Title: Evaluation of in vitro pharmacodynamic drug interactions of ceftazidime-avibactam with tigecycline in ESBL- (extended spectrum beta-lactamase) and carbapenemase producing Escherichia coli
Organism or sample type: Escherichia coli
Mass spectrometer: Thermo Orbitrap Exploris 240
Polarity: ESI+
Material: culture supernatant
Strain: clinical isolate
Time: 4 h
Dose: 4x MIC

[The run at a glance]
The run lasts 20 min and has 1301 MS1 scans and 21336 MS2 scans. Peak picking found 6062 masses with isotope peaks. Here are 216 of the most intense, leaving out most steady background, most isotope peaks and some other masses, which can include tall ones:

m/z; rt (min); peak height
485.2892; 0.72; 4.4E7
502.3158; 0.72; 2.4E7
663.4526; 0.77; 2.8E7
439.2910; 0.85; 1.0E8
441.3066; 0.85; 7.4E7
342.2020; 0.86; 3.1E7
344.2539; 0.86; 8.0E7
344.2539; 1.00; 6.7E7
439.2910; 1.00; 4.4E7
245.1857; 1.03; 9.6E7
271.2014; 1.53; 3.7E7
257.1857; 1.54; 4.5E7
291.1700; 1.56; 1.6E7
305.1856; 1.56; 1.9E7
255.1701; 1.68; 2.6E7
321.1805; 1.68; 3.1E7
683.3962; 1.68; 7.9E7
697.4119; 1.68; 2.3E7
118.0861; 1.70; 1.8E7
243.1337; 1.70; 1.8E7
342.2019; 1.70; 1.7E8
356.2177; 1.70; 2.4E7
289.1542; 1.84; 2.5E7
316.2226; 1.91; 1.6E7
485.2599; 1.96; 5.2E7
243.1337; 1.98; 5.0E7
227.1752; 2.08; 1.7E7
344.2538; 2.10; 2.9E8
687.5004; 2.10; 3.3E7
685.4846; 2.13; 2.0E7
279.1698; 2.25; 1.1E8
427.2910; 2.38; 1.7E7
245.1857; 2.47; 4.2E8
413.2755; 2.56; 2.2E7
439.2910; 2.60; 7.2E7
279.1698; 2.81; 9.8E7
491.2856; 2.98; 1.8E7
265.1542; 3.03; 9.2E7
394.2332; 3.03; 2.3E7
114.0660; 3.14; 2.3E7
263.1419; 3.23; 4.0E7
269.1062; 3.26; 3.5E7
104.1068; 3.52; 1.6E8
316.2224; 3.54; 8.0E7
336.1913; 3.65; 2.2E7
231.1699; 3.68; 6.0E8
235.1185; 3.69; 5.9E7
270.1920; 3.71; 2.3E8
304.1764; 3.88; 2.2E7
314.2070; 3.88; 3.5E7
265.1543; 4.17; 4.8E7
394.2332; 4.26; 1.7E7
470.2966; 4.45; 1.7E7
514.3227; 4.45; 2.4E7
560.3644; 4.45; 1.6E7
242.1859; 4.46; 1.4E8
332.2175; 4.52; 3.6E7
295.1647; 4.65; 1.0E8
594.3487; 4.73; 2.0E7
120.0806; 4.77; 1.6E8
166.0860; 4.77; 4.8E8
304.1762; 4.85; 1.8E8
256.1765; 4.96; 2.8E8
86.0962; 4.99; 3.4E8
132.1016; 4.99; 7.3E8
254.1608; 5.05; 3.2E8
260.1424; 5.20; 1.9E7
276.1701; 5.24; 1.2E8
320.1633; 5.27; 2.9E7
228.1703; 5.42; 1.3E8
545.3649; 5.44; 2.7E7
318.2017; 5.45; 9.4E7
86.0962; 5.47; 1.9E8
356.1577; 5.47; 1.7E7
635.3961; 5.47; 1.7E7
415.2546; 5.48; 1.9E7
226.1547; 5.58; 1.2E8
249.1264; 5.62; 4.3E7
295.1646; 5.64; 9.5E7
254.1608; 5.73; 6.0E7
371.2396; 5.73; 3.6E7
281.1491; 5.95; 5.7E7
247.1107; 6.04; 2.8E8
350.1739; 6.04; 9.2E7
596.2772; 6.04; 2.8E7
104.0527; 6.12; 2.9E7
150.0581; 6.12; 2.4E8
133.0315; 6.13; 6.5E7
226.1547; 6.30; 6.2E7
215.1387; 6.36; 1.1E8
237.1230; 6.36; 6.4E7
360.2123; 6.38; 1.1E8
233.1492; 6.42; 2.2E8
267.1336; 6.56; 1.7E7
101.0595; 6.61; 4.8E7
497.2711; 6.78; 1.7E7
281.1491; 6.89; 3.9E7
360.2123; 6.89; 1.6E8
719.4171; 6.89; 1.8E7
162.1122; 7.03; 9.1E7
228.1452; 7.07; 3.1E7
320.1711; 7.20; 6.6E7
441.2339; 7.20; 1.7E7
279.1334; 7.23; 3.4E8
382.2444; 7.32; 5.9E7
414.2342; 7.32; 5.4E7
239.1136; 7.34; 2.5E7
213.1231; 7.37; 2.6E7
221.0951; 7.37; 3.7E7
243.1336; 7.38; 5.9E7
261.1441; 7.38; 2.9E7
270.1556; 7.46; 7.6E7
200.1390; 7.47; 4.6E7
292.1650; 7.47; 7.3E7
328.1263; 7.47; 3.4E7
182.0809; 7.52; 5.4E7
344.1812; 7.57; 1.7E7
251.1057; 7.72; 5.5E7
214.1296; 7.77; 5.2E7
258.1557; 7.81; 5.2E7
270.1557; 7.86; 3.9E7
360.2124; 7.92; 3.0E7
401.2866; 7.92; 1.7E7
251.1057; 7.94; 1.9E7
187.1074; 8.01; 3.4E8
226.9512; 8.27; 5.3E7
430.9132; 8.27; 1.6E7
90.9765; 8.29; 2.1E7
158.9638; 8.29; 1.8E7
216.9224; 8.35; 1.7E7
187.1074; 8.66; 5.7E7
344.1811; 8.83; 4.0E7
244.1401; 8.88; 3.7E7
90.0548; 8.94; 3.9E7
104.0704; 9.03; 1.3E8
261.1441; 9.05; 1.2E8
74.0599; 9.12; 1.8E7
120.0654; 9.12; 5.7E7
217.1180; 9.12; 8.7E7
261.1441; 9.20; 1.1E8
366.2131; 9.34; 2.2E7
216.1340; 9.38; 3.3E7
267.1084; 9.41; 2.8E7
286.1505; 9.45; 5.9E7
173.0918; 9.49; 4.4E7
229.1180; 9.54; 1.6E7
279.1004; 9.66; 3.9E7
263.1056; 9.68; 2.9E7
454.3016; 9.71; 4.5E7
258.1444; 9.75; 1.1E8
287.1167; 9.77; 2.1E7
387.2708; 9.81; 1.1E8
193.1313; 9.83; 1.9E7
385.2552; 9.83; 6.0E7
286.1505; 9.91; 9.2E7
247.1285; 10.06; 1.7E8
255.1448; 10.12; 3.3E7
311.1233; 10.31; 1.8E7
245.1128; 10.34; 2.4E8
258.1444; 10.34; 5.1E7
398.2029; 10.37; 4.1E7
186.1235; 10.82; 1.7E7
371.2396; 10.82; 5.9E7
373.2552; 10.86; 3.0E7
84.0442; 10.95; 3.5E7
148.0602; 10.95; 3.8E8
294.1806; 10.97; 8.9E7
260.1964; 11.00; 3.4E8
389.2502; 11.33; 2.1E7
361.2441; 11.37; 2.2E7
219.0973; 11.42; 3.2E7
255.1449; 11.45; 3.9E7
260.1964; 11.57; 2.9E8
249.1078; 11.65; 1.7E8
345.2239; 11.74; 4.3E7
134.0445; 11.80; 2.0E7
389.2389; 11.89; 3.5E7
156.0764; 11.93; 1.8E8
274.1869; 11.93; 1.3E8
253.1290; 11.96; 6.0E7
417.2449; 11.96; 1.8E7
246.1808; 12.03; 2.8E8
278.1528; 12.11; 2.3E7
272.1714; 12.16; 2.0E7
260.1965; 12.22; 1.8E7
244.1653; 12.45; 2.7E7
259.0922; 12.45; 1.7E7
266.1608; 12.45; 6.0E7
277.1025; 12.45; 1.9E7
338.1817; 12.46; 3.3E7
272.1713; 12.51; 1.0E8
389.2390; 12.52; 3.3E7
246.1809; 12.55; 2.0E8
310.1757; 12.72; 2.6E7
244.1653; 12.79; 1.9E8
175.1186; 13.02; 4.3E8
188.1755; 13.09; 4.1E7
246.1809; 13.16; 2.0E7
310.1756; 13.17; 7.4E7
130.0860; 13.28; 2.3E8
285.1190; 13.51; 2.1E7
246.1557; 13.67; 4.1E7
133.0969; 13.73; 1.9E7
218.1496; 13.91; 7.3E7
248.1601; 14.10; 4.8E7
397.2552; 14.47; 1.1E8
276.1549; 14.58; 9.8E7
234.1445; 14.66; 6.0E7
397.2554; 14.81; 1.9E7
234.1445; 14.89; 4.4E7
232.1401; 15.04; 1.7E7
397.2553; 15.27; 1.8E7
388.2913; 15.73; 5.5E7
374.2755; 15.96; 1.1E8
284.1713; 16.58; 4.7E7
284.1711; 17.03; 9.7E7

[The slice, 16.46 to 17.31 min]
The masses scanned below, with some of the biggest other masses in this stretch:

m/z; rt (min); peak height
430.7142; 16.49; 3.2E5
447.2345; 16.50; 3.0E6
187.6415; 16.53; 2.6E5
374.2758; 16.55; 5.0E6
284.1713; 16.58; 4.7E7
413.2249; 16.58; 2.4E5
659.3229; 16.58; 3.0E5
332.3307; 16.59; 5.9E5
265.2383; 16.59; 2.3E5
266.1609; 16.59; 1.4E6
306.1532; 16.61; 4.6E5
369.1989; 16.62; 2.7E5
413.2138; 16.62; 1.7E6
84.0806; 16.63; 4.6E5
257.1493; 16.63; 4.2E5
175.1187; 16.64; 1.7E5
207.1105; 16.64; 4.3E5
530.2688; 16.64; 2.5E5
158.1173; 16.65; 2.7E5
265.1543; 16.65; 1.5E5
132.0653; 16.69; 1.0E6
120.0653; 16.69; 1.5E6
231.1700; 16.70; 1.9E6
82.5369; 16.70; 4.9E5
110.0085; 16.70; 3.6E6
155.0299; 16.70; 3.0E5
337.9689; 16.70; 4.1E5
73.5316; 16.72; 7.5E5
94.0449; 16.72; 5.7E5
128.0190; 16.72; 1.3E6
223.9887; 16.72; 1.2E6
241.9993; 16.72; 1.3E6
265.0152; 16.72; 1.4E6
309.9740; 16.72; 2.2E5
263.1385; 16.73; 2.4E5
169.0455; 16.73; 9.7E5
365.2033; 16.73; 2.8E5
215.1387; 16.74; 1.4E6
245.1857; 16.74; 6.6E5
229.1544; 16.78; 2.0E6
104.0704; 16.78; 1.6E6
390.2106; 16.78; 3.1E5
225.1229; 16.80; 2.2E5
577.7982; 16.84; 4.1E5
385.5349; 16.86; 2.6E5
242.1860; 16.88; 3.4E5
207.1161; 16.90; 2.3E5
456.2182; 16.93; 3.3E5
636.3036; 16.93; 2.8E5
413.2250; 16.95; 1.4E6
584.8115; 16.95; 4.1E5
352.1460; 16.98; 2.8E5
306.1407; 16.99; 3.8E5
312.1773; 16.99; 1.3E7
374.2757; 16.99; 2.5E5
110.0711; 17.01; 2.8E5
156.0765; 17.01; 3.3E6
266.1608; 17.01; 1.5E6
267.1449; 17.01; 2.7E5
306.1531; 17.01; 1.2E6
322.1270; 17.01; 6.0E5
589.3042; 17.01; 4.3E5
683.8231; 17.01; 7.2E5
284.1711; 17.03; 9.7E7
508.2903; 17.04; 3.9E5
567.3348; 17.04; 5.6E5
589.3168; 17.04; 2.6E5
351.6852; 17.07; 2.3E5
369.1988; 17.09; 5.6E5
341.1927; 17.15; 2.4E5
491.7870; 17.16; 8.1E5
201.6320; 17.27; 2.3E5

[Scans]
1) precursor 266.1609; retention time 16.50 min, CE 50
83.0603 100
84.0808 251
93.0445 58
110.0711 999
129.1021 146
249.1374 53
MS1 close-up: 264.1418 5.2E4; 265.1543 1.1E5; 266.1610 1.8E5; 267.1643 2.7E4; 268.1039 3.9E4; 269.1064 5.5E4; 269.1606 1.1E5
Composition C12H20N5O2+; not identified further.
Peaks: m/z 129.1021 C6H13N2O+ loss of C6H7N3O; m/z 110.0711 C5H8N3+ loss of C7H12N2O2; m/z 93.0445 C5H5N2+ loss of C7H15N3O2; m/z 84.0808 C5H10N+ loss of C7H10N4O2; m/z 83.0603 C4H7N2+ loss of C8H13N3O2

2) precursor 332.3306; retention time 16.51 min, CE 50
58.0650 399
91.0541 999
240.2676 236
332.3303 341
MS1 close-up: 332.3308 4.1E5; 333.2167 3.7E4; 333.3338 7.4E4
[M]+ of C23H42N: Benzyl-dimethyl-tetradecylammonium, CCCCCCCCCCCCCC[N+](C)(C)Cc1ccccc1, or an isomer much like it.
Peaks: m/z 332.3303 precursor; m/z 240.2676 C16H34N+ loss of C7H8; m/z 91.0541 C7H7+; m/z 58.0650 C3H8N+

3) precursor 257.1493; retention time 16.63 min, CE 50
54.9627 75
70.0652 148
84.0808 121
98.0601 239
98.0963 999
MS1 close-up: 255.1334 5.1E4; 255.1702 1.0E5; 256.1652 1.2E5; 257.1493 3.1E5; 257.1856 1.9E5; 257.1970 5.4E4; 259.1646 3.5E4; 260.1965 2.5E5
Likely formula C12H20N2O4 ([M+H]+, ion C12H21N2O4+).
Peaks: m/z 98.0963 C6H12N+ loss of C6H9NO4; m/z 98.0601 C5H8NO+ loss of C7H13NO3; m/z 84.0808 C5H10N+ loss of C7H11NO4; m/z 70.0652 C4H8N+ loss of C8H13NO4
Candidates for C12H20N2O4 [M+H]+, with the chance of each: CCC(C)C(NC(=O)CN1CCCC1=O)C(=O)O 0.10; CC(C)CC(NC(=O)C1CCCN1C=O)C(=O)O (in silico) 0.06; CCC(C)C(NC(=O)C1CCCN1C=O)C(=O)O (in silico) 0.05; CC(C)CC(NC(=O)CN1CCCC1=O)C(=O)O 0.03; something else 0.76

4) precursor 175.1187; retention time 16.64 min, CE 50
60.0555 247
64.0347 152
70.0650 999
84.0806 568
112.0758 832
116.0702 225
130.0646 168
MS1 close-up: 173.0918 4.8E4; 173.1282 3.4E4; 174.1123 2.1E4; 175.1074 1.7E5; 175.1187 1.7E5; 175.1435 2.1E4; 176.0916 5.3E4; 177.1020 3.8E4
Likely Arginine, NC(N)=NCCCC(N)C(=O)O (C6H14N4O2, [M+H]+). The spectrum may be mixed.
Peaks: m/z 116.0702 C5H10NO2+ from *CCCC(N)C(=O)O; m/z 84.0806 C5H10N+ loss of CH5N3O2; m/z 70.0650 C4H8N+ loss of C2H7N3O2
Candidates for C6H14N4O2 [M+H]+, with the chance of each: Arginine, NC(N)=NCCCC(N)C(=O)O 0.74; something else 0.26

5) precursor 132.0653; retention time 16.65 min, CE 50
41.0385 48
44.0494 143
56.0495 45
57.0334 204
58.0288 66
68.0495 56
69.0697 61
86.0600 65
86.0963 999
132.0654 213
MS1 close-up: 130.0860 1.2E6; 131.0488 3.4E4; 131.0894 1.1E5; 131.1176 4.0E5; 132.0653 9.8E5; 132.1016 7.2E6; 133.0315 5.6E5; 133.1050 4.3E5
Composition C5H10NO3+; not identified further. Some main peaks are unassigned, so the spectrum may be mixed. The spectrum may be mixed.

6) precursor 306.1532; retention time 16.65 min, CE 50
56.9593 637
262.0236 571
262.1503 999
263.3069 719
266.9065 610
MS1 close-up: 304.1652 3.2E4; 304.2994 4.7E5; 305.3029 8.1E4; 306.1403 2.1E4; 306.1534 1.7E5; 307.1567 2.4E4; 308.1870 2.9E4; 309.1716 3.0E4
Best ion formula, uncertain: C12H21N5NaO3+. This scan alone may not settle the call. Some main peaks are unassigned, so the spectrum may be mixed.

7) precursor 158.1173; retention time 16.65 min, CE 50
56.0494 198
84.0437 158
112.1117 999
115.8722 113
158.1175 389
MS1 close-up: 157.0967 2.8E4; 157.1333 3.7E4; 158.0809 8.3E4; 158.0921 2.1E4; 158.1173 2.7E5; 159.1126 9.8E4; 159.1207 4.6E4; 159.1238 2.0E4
Likely formula C8H15NO2 ([M+H]+, ion C8H16NO2+).
Peaks: m/z 158.1175 precursor; m/z 112.1117 C7H14N+ loss of CH2O2; m/z 84.0437 C4H6NO+ loss of C4H10O; m/z 56.0494 C3H6N+ loss of C5H10O2

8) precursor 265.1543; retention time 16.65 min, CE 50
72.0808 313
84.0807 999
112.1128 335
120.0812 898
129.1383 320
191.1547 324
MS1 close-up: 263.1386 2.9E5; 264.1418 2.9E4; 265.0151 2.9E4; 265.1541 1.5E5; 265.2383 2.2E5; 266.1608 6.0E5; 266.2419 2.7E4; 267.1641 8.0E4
Likely formula C14H20N2O3 ([M+H]+, ion C14H21N2O3+). The spectrum may be mixed.
Peaks: m/z 191.1547 C12H19N2+ loss of C2H2O3; m/z 129.1383 C7H17N2+ loss of C7H4O3; m/z 120.0812 C8H10N+ loss of C6H11NO3; m/z 112.1128 C7H14N+ loss of C7H7NO3; m/z 84.0807 C5H10N+ loss of C9H11NO3; m/z 72.0808 C4H10N+ loss of C10H11NO3

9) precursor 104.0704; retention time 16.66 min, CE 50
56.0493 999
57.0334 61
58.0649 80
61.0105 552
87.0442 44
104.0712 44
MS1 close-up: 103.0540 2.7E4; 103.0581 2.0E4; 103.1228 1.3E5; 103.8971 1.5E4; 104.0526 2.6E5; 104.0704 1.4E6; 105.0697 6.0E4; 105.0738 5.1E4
Likely formula C4H9NO2 ([M+H]+, ion C4H10NO2+).
Peaks: m/z 104.0712 precursor; m/z 87.0442 C4H7O2+ loss of NH3; m/z 58.0649 C3H8N+ loss of CH2O2; m/z 57.0334 C3H5O+ loss of CH5NO; m/z 56.0493 C3H6N+ loss of CH4O2
Candidates for C4H9NO2 [M+H]+, with the chance of each: (3-aminooxetan-3-yl)methanol, NC1(CO)COC1 0.11; something else 0.89

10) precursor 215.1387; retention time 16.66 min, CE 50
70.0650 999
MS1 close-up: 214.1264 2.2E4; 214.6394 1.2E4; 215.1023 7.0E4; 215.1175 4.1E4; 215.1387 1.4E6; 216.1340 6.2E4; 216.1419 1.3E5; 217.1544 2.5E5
[M+H]+ of C10H18N2O3; probably H-Pro-Val-OH, CC(C)C(NC(=O)C1CCCN1)C(=O)O or a near isomer. Likely class: Carboxylic acids and derivatives.
Peaks: m/z 70.0650 C4H8N+ loss of C6H11NO3

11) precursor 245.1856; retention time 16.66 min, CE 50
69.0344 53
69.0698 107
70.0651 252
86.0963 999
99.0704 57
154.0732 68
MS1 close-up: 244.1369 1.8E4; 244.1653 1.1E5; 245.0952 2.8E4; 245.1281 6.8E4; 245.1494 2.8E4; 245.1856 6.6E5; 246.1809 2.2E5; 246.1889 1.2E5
[M+H]+ of C12H24N2O3; a weak lead is H-Leu-Ile-OH, CCC(C)C(NC(=O)C(N)CC(C)C)C(=O)O or something close to it.
Peaks: m/z 86.0963 C5H12N+ loss of C7H13NO3; m/z 70.0651 C4H8N+ loss of C8H17NO3; m/z 69.0698 C5H9+ loss of C7H16N2O3; m/z 69.0344 C4H5O+ loss of C8H20N2O2

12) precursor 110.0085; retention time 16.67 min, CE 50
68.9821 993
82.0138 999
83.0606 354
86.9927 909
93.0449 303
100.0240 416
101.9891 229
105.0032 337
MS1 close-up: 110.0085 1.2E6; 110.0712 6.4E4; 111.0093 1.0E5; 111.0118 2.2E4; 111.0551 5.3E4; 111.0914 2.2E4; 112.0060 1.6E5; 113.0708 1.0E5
Likely magnesium adduct ion: MgC3H4NO2+.

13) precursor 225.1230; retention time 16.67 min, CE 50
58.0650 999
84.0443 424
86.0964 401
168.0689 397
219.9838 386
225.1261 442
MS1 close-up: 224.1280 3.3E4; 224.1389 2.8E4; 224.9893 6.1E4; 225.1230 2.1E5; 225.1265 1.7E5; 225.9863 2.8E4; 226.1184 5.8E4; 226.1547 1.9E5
Likely formula C11H16N2O3 ([M+H]+, ion C11H17N2O3+). The spectrum may be mixed.
Peaks: m/z 86.0964 C5H12N+ loss of C6H5NO3; m/z 84.0443 C4H6NO+ loss of C7H11NO2; m/z 58.0650 C3H8N+ loss of C8H9NO3

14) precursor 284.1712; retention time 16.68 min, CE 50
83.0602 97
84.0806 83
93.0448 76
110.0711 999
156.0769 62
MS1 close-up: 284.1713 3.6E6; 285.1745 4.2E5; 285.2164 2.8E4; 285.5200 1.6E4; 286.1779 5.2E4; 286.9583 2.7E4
[M+H]+ of C12H21N5O3; a weak lead is Histidinyl-Lysine, NCCCCC(NC(=O)C(N)Cc1c[nH]cn1)C(=O)O or something close to it.
Peaks: m/z 156.0769 C6H10N3O2+ loss of C6H12N2O; m/z 110.0711 C5H8N3+ loss of C7H14N2O3; m/z 93.0448 C5H5N2+ loss of C7H17N3O3; m/z 84.0806 C5H10N+; m/z 83.0602 C4H7N2+
Candidates for C12H21N5O3 [M+H]+, with the chance of each: Histidinyl-Lysine, NCCCCC(NC(=O)C(N)Cc1c[nH]cn1)C(=O)O 0.33; lysylhistidine, NCCCCC(N)C(=O)NC(Cc1cnc[nH]1)C(=O)O 0.14; something else 0.53

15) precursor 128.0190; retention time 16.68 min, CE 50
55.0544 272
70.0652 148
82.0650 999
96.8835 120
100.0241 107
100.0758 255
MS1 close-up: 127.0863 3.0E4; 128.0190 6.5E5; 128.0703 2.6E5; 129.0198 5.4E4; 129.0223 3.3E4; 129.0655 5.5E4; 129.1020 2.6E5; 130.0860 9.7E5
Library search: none. No confident formula. Mass differences fit CO to 100.0241.

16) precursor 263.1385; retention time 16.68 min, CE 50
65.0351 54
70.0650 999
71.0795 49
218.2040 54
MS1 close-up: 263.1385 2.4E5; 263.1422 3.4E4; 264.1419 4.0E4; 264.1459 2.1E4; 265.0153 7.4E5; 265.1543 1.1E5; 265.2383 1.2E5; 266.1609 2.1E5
Best ion formula, uncertain: C14H19N2O3+.
Peaks: m/z 70.0650 C4H8N+ loss of C10H11NO3
Candidates for C14H18N2O3 [M+H]+, with the chance of each: Prolylyphenylalanine, O=C(O)C(Cc1ccccc1)NC(=O)C1CCCN1 0.19; something else 0.81

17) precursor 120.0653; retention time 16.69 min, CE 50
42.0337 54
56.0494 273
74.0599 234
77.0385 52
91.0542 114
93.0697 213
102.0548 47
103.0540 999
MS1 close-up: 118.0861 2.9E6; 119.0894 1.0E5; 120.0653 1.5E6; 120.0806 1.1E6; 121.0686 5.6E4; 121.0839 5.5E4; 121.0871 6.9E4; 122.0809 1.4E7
Composition C4H10NO3+; not identified further.

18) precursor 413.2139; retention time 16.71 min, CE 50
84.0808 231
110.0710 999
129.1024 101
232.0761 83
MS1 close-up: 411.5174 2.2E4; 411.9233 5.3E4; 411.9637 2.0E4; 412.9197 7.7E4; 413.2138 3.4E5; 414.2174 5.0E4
[M+H]+ of C17H28N6O6; a weak lead is histidylglutamyllysine, NCCCCC(NC(=O)C(CCC(=O)O)NC(=O)C(N)Cc1cnc[nH]1)C(=O)O or something close to it.
Peaks: m/z 129.1024 C6H13N2O+; m/z 110.0710 C5H8N3+; m/z 84.0808 C5H10N+

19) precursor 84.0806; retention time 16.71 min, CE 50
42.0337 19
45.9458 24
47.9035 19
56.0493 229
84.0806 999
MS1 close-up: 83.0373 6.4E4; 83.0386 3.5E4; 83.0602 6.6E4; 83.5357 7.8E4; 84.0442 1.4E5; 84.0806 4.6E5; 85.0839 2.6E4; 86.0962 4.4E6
Likely formula C5H9N ([M+H]+, ion C5H10N+).
Peaks: m/z 84.0806 precursor; m/z 56.0493 C3H6N+ loss of C2H4; m/z 42.0337 C2H4N+ loss of C3H6

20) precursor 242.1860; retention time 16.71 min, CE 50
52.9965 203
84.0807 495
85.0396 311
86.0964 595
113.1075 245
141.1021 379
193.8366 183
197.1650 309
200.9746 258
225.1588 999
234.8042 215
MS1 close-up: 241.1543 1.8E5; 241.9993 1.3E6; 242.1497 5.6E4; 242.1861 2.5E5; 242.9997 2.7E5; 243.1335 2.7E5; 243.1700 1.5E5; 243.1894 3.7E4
Likely formula C12H23N3O2 ([M+H]+, ion C12H24N3O2+). The spectrum may be mixed.
Peaks: m/z 225.1588 C12H21N2O2+ loss of NH3; m/z 197.1650 C11H21N2O+ loss of CH3NO; m/z 141.1021 C7H13N2O+ loss of C5H11NO; m/z 113.1075 C6H13N2+ loss of C6H11NO2; m/z 86.0964 C5H12N+ loss of C7H12N2O2; m/z 85.0396 C3H5N2O+ loss of C9H19NO; m/z 84.0807 C5H10N+ loss of C7H14N2O2
Candidates for C12H23N3O2 [M+H]+, with the chance of each: 3-(4-aminobutyl)-6-(2-methylpropyl)piperazine-2,5-dione, CC(C)CC1NC(=O)C(CCCCN)NC1=O 0.34; 3-(4-aminobutyl)-6-[(2S)-butan-2-yl]piperazine-2,5-dione, CCC(C)C1NC(=O)C(CCCCN)NC1=O (in silico) 0.12; something else 0.54

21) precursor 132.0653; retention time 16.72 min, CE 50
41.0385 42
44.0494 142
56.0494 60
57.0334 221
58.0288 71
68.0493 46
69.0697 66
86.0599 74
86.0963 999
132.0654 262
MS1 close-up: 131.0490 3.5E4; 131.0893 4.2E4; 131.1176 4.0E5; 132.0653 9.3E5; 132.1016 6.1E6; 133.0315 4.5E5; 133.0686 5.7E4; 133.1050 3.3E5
Composition C5H10NO3+; not identified further. Some main peaks are unassigned, so the spectrum may be mixed. The spectrum may be mixed.

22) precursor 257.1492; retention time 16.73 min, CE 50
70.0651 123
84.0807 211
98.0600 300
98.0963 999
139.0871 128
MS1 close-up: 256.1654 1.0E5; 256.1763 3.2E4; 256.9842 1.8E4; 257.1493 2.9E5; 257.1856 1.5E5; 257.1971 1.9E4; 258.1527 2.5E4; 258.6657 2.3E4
Likely formula C12H20N2O4 ([M+H]+, ion C12H21N2O4+).
Peaks: m/z 139.0871 C7H11N2O+ loss of C5H10O3; m/z 98.0963 C6H12N+ loss of C6H9NO4; m/z 98.0600 C5H8NO+ loss of C7H13NO3; m/z 84.0807 C5H10N+ loss of C7H11NO4; m/z 70.0651 C4H8N+ loss of C8H13NO4
Candidates for C12H20N2O4 [M+H]+, with the chance of each: CCC(C)C(NC(=O)CN1CCCC1=O)C(=O)O 0.10; CC(C)CC(NC(=O)C1CCCN1C=O)C(=O)O (in silico) 0.06; CCC(C)C(NC(=O)C1CCCN1C=O)C(=O)O (in silico) 0.05; CC(C)CC(NC(=O)CN1CCCC1=O)C(=O)O 0.03; something else 0.76

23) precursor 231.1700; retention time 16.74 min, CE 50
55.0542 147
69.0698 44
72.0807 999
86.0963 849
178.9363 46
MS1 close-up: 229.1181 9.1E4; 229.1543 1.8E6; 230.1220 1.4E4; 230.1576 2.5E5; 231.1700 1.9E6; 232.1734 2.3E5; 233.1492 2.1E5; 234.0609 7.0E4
[M+H]+ of C11H22N2O3; a weak lead is ValylIsoleucine, CCC(C)C(NC(=O)C(N)C(C)C)C(=O)O or something close to it.
Peaks: m/z 86.0963 C5H12N+ loss of C6H11NO3; m/z 72.0807 C4H10N+ loss of C7H13NO3; m/z 69.0698 C5H9+ loss of C6H14N2O3; m/z 55.0542 C4H7+ loss of C7H16N2O3

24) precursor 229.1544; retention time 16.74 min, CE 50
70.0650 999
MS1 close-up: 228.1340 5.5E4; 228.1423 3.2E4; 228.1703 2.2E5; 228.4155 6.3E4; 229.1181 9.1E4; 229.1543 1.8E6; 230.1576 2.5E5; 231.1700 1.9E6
Best ion formula, uncertain: C11H21N2O3+.
Peaks: m/z 70.0650 C4H8N+ loss of C7H13NO3
Candidates for C11H20N2O3 [M+H]+, with the chance of each: Pro-ile, CCC(C)C(NC(=O)C1CCCN1)C(=O)O 0.15; something else 0.85

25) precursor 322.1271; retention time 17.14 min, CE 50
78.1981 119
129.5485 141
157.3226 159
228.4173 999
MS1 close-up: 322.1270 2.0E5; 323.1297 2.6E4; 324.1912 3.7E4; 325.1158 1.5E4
Composition C12H21KN5O3+; not identified further. This ion alone may not settle the call. Some main peaks are unassigned, so the spectrum may be mixed.

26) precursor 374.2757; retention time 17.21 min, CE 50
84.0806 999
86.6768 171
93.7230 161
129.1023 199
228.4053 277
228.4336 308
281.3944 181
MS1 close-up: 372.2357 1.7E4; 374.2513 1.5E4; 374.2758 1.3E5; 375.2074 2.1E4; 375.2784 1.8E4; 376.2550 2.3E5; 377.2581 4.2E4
Best ion formula, uncertain: C17H36N5O4+.
Peaks: m/z 129.1023 C6H13N2O+; m/z 84.0806 C5H10N+
Candidates for C17H35N5O4 [M+H]+, with the chance of each: lysylvalyllysine, CC(C)C(NC(=O)C(N)CCCCN)C(=O)NC(CCCCN)C(=O)O 0.11; Lys-Lys-Val, CC(C)C(NC(=O)C(CCCCN)NC(=O)C(N)CCCCN)C(=O)O 0.09; valyllysyllysine, CC(C)C(N)C(=O)NC(CCCCN)C(=O)NC(CCCCN)C(=O)O 0.06; something else 0.74

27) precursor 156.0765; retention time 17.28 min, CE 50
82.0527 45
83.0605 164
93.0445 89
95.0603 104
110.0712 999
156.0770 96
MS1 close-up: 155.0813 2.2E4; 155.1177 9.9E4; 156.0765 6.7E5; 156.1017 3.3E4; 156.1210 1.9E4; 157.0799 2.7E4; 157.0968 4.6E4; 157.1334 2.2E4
[M+H]+ of histidine (C6H9N3O2); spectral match. NC(Cc1cnc[nH]1)C(=O)O Regioisomers cannot be ruled out by MS2.
Peaks: m/z 156.0770 precursor; m/z 110.0712 C5H8N3+ histidine immonium; m/z 95.0603 C5H7N2+ loss of CH3NO2; m/z 93.0445 C5H5N2+ loss of CH5NO2; m/z 83.0605 C4H7N2+ from *Cc1cnc[nH]1

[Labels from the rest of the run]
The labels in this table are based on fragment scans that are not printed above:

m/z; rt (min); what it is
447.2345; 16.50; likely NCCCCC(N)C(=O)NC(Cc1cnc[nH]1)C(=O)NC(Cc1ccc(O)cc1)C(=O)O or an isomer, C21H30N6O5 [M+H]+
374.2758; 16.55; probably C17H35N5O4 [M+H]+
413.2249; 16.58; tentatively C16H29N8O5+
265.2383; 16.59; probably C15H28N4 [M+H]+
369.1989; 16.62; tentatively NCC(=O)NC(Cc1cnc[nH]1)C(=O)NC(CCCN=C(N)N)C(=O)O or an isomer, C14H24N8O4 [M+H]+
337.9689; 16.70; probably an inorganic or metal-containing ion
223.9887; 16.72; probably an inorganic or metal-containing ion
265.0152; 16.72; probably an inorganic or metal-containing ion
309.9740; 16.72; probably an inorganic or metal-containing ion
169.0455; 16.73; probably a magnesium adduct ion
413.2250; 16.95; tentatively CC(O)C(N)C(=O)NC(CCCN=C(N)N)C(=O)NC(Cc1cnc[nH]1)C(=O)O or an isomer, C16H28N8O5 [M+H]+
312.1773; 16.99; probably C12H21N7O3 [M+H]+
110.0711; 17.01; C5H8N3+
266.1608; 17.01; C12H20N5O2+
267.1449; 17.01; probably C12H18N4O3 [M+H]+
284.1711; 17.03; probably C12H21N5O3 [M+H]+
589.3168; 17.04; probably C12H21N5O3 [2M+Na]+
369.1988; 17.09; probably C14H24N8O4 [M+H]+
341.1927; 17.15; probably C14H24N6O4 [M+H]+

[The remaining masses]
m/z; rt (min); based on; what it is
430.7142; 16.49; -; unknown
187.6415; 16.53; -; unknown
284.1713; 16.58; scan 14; tentatively Histidinyl-Lysine or an isomer, C12H21N5O3 [M+H]+
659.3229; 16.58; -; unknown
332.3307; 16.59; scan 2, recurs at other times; Benzyl-dimethyl-tetradecylammonium or an isomer, C23H42N [M]+, usually a lab contaminant (perhaps background, or a peak's tail)
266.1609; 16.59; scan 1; C12H20N5O2+
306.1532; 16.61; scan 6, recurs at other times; tentatively C12H21N5NaO3+ (the spectrum may be mixed) (perhaps background, or a peak's tail)
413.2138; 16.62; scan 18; tentatively histidylglutamyllysine or an isomer, C17H28N6O6 [M+H]+
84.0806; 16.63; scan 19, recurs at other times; probably C5H9N [M+H]+ (perhaps background, or a peak's tail)
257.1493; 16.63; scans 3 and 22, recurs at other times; probably C12H20N2O4 [M+H]+ (perhaps background, or a peak's tail)
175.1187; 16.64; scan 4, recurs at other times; likely Arginine, C6H14N4O2 [M+H]+ (the spectrum may be mixed) (perhaps background, or a peak's tail)
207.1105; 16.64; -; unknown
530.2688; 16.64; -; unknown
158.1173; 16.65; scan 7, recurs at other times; probably C8H15NO2 [M+H]+ (perhaps background, or a peak's tail)
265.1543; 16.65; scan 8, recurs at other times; probably C14H20N2O3 [M+H]+ (the spectrum may be mixed) (perhaps background, or a peak's tail)
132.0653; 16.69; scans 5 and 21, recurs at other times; probably C5H10NO3+ (the spectrum may be mixed) (perhaps background, or a peak's tail)
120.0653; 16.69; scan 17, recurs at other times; probably C4H10NO3+ (perhaps background, or a peak's tail)
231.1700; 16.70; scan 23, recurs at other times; tentatively ValylIsoleucine or an isomer, C11H22N2O3 [M+H]+ (perhaps background, or a peak's tail)
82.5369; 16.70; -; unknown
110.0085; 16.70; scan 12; probably a magnesium adduct ion
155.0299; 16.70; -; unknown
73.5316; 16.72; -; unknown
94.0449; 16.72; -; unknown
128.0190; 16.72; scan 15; unknown
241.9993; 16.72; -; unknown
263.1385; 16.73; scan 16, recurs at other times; tentatively C14H19N2O3+ (perhaps background, or a peak's tail)
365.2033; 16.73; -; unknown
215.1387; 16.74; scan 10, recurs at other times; likely H-Pro-Val-OH or an isomer, C10H18N2O3 [M+H]+ (perhaps background, or a peak's tail)
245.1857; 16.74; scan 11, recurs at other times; tentatively H-Leu-Ile-OH or an isomer, C12H24N2O3 [M+H]+ (perhaps background, or a peak's tail)
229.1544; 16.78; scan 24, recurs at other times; tentatively C11H21N2O3+ (perhaps background, or a peak's tail)
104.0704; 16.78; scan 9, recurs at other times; probably C4H9NO2 [M+H]+ (perhaps background, or a peak's tail)
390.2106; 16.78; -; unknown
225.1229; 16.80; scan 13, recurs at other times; probably C11H16N2O3 [M+H]+ (the spectrum may be mixed) (perhaps background, or a peak's tail)
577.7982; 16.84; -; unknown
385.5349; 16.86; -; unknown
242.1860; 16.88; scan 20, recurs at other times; probably C12H23N3O2 [M+H]+ (the spectrum may be mixed) (perhaps background, or a peak's tail)
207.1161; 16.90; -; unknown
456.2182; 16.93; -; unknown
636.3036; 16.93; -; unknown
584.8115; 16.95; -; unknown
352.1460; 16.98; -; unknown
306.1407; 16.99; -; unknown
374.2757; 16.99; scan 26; tentatively C17H36N5O4+
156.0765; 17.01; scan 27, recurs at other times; putatively histidine, C6H9N3O2 [M+H]+ (perhaps background, or a peak's tail)
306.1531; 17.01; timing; probably [M+Na]+ of the molecule that gives 284.1711 (C12H21N5O3)
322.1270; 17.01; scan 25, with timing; probably [M+K]+ of the molecule that gives 284.1711 (C12H21N5O3)
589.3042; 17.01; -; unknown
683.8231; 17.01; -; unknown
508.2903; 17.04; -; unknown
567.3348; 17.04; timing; probably [2M+H]+ of the molecule that gives 284.1711 (C12H21N5O3)
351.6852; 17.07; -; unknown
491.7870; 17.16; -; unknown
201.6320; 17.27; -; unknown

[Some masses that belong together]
- At 17.03 min, 4 masses probably come from one molecule, C12H21N5O3: 284.1711 [M+H]+, 306.1531 [M+Na]+, 322.1270 [M+K]+ and 567.3348 [2M+H]+.